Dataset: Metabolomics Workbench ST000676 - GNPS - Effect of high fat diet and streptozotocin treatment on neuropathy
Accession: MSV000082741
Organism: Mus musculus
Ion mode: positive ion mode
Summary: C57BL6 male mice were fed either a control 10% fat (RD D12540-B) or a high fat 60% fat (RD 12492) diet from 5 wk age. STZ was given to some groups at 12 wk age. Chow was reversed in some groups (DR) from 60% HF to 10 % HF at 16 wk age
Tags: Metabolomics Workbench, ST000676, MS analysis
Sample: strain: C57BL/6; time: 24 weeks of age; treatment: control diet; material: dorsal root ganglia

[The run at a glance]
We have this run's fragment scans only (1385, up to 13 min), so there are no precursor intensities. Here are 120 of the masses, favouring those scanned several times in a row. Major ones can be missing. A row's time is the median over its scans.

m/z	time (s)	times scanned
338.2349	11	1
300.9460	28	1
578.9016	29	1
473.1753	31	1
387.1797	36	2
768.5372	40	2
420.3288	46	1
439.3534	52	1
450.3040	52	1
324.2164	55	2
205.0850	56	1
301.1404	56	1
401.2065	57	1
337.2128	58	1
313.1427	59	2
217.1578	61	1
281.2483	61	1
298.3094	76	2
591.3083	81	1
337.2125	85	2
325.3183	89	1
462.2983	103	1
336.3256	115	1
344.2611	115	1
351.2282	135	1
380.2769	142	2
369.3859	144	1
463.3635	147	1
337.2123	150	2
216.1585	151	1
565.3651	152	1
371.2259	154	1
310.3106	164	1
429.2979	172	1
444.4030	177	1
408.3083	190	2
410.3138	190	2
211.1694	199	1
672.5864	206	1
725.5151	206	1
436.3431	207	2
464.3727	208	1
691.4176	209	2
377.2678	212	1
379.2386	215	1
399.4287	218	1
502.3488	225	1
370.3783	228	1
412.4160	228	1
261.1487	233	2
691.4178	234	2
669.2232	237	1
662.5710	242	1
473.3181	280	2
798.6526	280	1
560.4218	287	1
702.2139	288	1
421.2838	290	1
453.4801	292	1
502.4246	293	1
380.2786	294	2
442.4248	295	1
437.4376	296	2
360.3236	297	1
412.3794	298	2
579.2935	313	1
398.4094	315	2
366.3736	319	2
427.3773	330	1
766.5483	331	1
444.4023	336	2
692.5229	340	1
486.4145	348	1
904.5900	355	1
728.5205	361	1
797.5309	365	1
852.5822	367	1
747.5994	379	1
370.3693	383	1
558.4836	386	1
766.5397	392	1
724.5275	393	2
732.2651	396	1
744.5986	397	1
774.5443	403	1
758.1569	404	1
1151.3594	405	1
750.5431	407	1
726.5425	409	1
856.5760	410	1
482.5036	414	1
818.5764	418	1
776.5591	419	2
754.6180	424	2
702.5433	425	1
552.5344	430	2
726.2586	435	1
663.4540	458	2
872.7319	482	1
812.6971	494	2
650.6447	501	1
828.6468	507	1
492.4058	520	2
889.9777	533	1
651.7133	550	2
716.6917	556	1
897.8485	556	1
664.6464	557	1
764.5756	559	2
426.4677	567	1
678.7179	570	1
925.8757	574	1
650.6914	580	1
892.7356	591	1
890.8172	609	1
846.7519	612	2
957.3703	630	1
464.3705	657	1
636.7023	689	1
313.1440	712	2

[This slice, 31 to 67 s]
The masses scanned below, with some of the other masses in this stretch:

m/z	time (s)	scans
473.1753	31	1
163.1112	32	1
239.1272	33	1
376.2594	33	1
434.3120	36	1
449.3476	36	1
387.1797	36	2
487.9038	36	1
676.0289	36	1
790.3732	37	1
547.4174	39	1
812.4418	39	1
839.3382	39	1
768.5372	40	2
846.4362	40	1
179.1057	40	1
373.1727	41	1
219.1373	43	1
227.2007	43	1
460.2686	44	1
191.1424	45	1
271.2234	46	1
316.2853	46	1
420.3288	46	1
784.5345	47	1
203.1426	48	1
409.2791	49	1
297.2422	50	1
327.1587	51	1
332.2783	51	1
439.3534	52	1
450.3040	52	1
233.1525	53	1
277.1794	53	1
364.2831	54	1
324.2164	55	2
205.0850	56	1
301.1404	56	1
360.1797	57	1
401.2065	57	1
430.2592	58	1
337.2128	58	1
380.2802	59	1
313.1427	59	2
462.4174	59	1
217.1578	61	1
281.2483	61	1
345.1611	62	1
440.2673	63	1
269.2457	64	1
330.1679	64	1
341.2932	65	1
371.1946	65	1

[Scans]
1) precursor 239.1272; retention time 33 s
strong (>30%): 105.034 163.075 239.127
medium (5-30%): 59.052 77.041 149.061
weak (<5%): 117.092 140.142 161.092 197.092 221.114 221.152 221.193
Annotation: Formula candidates: C13H19O4+, score 0.91. Top candidate: [M+H]+ of C13H18O4. Under C13H19O4+: assigned product ions: 163.075 C10H11O2+, 149.061 C9H9O2+, 105.034 C7H5O+. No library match.

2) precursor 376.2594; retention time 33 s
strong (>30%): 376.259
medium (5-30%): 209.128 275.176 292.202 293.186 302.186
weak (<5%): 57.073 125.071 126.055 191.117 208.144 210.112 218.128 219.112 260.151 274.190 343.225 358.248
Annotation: Ion formula C21H34N3O3+; adduct and structure open. Estimated probability 0.94.
Peak assignments:
125.071 = C6H9N2O+
126.055 = C6H8NO2+
191.117 = C11H15N2O+ (loss of C10H19NO2)
208.144 = C11H18N3O+ (loss of C10H16O2)
209.128 = C11H17N2O2+ (loss of C10H17NO)
210.112 = C11H16NO3+ (loss of C10H18N2)
218.128 = C12H16N3O+ (loss of C9H18O2)
219.112 = C12H15N2O2+ (loss of C9H19NO)
275.176 = C16H23N2O2+ (loss of C5H11NO)
292.202 = C16H26N3O2+ (loss of C5H8O)
293.186 = C16H25N2O3+ (loss of C5H9N)
302.186 = C17H24N3O2+ (loss of C4H10O)
358.248 = C21H32N3O2+ (loss of H2O)
376.259 = precursor

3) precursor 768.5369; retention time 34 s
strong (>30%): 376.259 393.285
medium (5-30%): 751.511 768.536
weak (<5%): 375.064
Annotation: [2M+NH4]+ of C21H33N3O3; best candidate, uncertain: CC(C)(C)C(=O)Nc1cc(NC(=O)C(C)(C)C)cc(NC(=O)C(C)(C)C)c1. Another ion of the same compound would help confirm this. Estimated probability 0.64.
Peak assignments:
751.511 = C42H67N6O6+ (loss of NH3)
768.536 = precursor

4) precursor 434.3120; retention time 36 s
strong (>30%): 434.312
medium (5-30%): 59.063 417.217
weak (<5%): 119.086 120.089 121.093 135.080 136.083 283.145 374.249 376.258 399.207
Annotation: Ion formula C23H40N5O3+; adduct and structure open. Another ion of the same compound would help confirm this.

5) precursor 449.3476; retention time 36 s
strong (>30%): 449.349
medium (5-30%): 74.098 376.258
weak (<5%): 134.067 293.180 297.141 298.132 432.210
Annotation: By mass alone: 74.098 C4H12N+. Formula candidates: C25H45N4O3+, score 0.09. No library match.

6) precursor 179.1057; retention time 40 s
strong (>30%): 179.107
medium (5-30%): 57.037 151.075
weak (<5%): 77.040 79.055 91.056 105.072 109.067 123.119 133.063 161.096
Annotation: Mass differences fit H2O to 161.096, C2H4 to 151.075. By mass alone: 79.055 C6H7+. No confident formula. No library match.

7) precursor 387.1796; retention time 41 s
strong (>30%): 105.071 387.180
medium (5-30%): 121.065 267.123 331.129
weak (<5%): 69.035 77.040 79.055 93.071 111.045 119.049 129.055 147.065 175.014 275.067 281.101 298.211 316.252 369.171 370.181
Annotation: [M+H]+ of C22H26O6; best candidate, uncertain: Cc1ccc(C2OC3COC(c4ccc(C)cc4)OC3C(C(O)CO)O2)cc1. Estimated probability 0.50.
Structure candidates for C22H26O6 [M+H]+, most likely first:
Cc1ccc(C2OC3COC(c4ccc(C)cc4)OC3C(C(O)CO)O2)cc1 50%
Cc1ccc(C2OCC(C(O)C(O)C3COC(c4ccc(C)cc4)O3)O2)cc1 5%
not listed 45%
Peak assignments:
105.071 = C8H9+
121.065 = C8H9O+
129.055 = C6H9O3+
147.065 = C6H11O4+
267.123 = C14H19O5+ (loss of C8H8O)
369.171 = C22H25O5+ (loss of H2O)
387.180 = precursor

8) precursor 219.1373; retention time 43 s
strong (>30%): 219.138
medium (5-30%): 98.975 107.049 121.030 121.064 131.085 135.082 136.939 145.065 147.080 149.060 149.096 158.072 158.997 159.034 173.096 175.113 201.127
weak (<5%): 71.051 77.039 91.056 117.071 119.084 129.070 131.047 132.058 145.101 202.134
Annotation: Ion formula C14H19O2+; adduct and structure open. Estimated probability 0.97.
Peak assignments:
77.039 = C6H5+ (loss of C8H14O2)
107.049 = C7H7O+ (loss of C7H12O)
121.064 = C8H9O+ (loss of C6H10O)
129.070 = C10H9+ (loss of C4H10O2)
131.085 = C10H11+ (loss of C4H8O2)
135.082 = C9H11O+ (loss of C5H8O)
145.065 = C10H9O+ (loss of C4H10O)
145.101 = C11H13+ (loss of C3H6O2)
147.080 = C10H11O+ (loss of C4H8O)
149.060 = C9H9O2+ (loss of C5H10)
149.096 = C10H13O+ (loss of C4H6O)
173.096 = C12H13O+ (loss of C2H6O)
175.113 = C12H15O+ (loss of C2H4O)
201.127 = C14H17O+ (loss of H2O)
219.138 = precursor

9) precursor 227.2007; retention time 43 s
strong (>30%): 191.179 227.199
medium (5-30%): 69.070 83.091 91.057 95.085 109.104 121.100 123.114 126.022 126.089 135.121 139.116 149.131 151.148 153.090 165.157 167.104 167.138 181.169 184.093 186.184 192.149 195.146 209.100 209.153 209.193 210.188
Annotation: Ion formula C14H27O2+; adduct and structure open.

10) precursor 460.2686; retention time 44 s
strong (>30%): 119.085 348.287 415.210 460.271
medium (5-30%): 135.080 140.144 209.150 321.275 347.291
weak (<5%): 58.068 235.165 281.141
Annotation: Mass differences fit C2H7N to 415.210. By mass alone: 140.144 C9H18N+. No confident formula. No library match.

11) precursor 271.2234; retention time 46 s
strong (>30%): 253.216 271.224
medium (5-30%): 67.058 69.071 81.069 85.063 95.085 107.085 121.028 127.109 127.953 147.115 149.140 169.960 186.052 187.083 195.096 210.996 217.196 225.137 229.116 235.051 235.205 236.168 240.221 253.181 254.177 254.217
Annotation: By mass alone: 149.140 C5H17N4O+, 69.071 C5H9+. No confident formula. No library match.

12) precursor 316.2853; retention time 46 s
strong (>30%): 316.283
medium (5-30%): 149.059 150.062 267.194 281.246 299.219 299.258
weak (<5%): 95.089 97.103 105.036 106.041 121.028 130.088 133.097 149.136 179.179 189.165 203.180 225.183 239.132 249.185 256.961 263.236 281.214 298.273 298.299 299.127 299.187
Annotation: Ion formula probably C18H38NO3+.

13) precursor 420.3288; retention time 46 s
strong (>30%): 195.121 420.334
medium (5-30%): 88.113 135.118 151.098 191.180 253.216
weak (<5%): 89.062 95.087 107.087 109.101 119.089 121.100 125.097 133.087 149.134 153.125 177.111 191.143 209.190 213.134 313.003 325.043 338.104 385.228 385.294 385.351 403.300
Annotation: Ion C22H46NO6+, likely [M+NH4]+ of C22H42O6; structure open. Estimated probability 0.82.
Peak assignments:
109.101 = C8H13+
135.118 = C10H15+
191.180 = C14H23+
195.121 = C8H19O5+
209.190 = C14H25O+
385.294 = C22H41O5+ (loss of H2O + NH3)
420.334 = precursor

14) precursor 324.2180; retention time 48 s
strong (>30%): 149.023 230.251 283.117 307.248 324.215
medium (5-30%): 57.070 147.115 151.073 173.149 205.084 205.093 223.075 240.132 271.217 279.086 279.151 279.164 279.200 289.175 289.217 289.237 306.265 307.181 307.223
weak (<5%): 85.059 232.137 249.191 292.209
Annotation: Ion formula C18H30NO4+; adduct and structure open. This scan alone may not settle the call.

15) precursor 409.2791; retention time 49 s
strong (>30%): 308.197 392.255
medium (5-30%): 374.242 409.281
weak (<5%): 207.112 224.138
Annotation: Ion formula probably C21H37N4O4+. Estimated probability 0.89.
Structure candidates for C21H33N3O4 [M+NH4]+, most likely first:
CC(C)(C)C(=O)Nc1cc(NC(=O)C(C)(C)C)c(O)c(NC(=O)C(C)(C)C)c1 (in silico) 17%
not listed 83%
Peak assignments:
207.112 = C11H15N2O2+
308.197 = C16H26N3O3+ (loss of C5H11NO)
374.242 = C21H32N3O3+ (loss of H2O + NH3)
392.255 = C21H34N3O4+ (loss of NH3)
409.281 = precursor

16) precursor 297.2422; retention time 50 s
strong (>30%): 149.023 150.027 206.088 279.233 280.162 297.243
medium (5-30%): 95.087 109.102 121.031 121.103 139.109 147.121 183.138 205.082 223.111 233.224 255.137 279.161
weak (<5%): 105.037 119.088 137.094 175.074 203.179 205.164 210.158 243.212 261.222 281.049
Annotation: Ion formula C18H33O3+; adduct and structure open. Another ion of the same compound would help confirm this.

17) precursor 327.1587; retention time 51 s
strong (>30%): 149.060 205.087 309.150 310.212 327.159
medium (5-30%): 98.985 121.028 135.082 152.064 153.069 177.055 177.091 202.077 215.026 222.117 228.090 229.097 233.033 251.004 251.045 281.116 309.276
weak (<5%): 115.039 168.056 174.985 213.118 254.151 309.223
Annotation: Ion C20H23O4+, likely [M+H]+ of C20H22O4; structure open. Estimated probability 0.97. Class: Organooxygen compounds.
Structure candidates for C20H22O4 [M+H]+, most likely first:
CCOc1ccc(C(=O)CCC(=O)c2ccc(OCC)cc2)cc1 (in silico) 22%
not listed 78%
Peak assignments:
115.039 = C5H7O3+
121.028 = C7H5O2+
149.060 = C9H9O2+ (loss of C11H14O2)
153.069 = C12H9+ (loss of C8H14O4)
177.055 = C10H9O3+ (loss of C10H14O)
177.091 = C11H13O2+ (loss of C9H10O2)
205.087 = C12H13O3+ (loss of C8H10O)
281.116 = C18H17O3+ (loss of C2H6O)
309.150 = C20H21O3+ (loss of H2O)
327.159 = precursor

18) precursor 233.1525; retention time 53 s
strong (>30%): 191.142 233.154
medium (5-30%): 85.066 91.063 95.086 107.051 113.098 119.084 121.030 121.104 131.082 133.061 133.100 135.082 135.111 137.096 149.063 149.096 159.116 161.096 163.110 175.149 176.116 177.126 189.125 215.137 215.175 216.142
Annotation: Ion formula C15H21O2+; adduct and structure open. Estimated probability 0.99.
Peak assignments:
85.066 = C5H9O+ (loss of C10H12O)
95.086 = C7H11+ (loss of C8H10O2)
133.100 = C10H13+ (loss of C5H8O2)
135.082 = C9H11O+ (loss of C6H10O)
137.096 = C9H13O+ (loss of C6H8O)
149.096 = C10H13O+ (loss of C5H8O)
159.116 = C12H15+ (loss of C3H6O2)
161.096 = C11H13O+ (loss of C4H8O)
175.149 = C13H19+ (loss of C2H2O2)
177.126 = C12H17O+ (loss of C3H4O)
191.142 = C13H19O+ (loss of C2H2O)
233.154 = precursor

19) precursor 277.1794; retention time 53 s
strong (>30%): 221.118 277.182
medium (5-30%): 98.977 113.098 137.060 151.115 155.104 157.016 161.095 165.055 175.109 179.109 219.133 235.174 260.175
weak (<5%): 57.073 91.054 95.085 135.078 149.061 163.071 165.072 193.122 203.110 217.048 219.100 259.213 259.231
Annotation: Ion formula C17H25O3+; adduct and structure open. Estimated probability 0.99.
Peak assignments:
91.054 = C7H7+ (loss of C10H18O3)
95.085 = C7H11+ (loss of C10H14O3)
137.060 = C8H9O2+ (loss of C9H16O)
161.095 = C11H13O+ (loss of C6H12O2)
165.055 = C9H9O3+ (loss of C8H16)
193.122 = C12H17O2+ (loss of C5H8O)
219.100 = C13H15O3+ (loss of C4H10)
221.118 = C13H17O3+ (loss of C4H8)
277.182 = precursor

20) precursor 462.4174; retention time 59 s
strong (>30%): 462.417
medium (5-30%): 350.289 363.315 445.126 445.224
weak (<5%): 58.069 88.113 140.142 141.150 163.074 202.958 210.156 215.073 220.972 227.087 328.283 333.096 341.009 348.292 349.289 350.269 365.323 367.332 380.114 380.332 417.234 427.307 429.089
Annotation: By mass alone: 140.142 C9H18N+, 88.113 C5H14N+. No confident formula. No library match.

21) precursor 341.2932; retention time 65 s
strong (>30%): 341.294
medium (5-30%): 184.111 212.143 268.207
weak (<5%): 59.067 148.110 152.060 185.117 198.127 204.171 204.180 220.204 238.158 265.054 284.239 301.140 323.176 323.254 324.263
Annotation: Ion C23H37N2+, likely [M+H]+ of C23H36N2; structure open. Estimated probability 0.94.
Structure candidates for C23H36N2 [M+H]+, most likely first:
CC1(C)CC=C(c2cc(C3CC(C)(C)NC(C)(C)C3)ccc2N)CC1 6%
CCCCN=C1C(Nc2c(C(C)C)cccc2C(C)C)=C(C)CC1C 4%
not listed 90%
Peak assignments:
184.111 = C13H14N+ (loss of C10H23N)
198.127 = C14H16N+ (loss of C9H21N)
212.143 = C15H18N+ (loss of C8H19N)
268.207 = C19H26N+ (loss of C4H11N)
284.239 = C20H30N+ (loss of C3H7N)
341.294 = precursor

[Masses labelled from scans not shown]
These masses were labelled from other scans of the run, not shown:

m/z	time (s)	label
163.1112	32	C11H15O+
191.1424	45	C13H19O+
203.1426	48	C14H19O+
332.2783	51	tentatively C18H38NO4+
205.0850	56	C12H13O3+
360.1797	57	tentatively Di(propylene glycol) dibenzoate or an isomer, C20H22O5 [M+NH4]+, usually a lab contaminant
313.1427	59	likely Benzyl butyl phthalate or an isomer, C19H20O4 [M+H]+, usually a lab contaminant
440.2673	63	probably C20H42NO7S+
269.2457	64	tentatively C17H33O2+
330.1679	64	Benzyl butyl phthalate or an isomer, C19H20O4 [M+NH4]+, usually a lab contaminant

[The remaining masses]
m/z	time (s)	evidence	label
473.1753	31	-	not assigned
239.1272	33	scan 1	not assigned
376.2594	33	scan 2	C21H34N3O3+
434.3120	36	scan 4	probably C23H40N5O3+
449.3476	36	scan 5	not assigned
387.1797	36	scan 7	tentatively Cc1ccc(C2OC3COC(c4ccc(C)cc4)OC3C(C(O)CO)O2)cc1, C22H26O6 [M+H]+
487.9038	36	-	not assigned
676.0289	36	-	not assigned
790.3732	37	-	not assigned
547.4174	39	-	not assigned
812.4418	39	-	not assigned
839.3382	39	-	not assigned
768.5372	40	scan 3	tentatively CC(C)(C)C(=O)Nc1cc(NC(=O)C(C)(C)C)cc(NC(=O)C(C)(C)C)c1, C21H33N3O3 [2M+NH4]+, usually a lab contaminant
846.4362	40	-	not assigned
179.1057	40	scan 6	not assigned
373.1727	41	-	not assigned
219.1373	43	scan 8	C14H19O2+
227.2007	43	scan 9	probably C14H27O2+
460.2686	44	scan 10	not assigned
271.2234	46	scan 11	not assigned
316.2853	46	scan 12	tentatively C18H38NO3+
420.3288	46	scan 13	probably C22H42O6 [M+NH4]+
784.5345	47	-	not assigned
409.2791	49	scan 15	tentatively C21H37N4O4+
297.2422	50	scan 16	probably C18H33O3+
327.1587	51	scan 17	probably C20H22O4 [M+H]+
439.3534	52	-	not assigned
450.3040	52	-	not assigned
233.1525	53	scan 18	C15H21O2+
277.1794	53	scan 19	C17H25O3+
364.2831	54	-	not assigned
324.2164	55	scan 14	probably C18H30NO4+
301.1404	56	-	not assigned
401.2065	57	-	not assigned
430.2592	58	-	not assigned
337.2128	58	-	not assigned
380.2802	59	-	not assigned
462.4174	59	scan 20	not assigned
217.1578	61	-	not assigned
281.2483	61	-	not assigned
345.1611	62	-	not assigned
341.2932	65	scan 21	probably C23H36N2 [M+H]+
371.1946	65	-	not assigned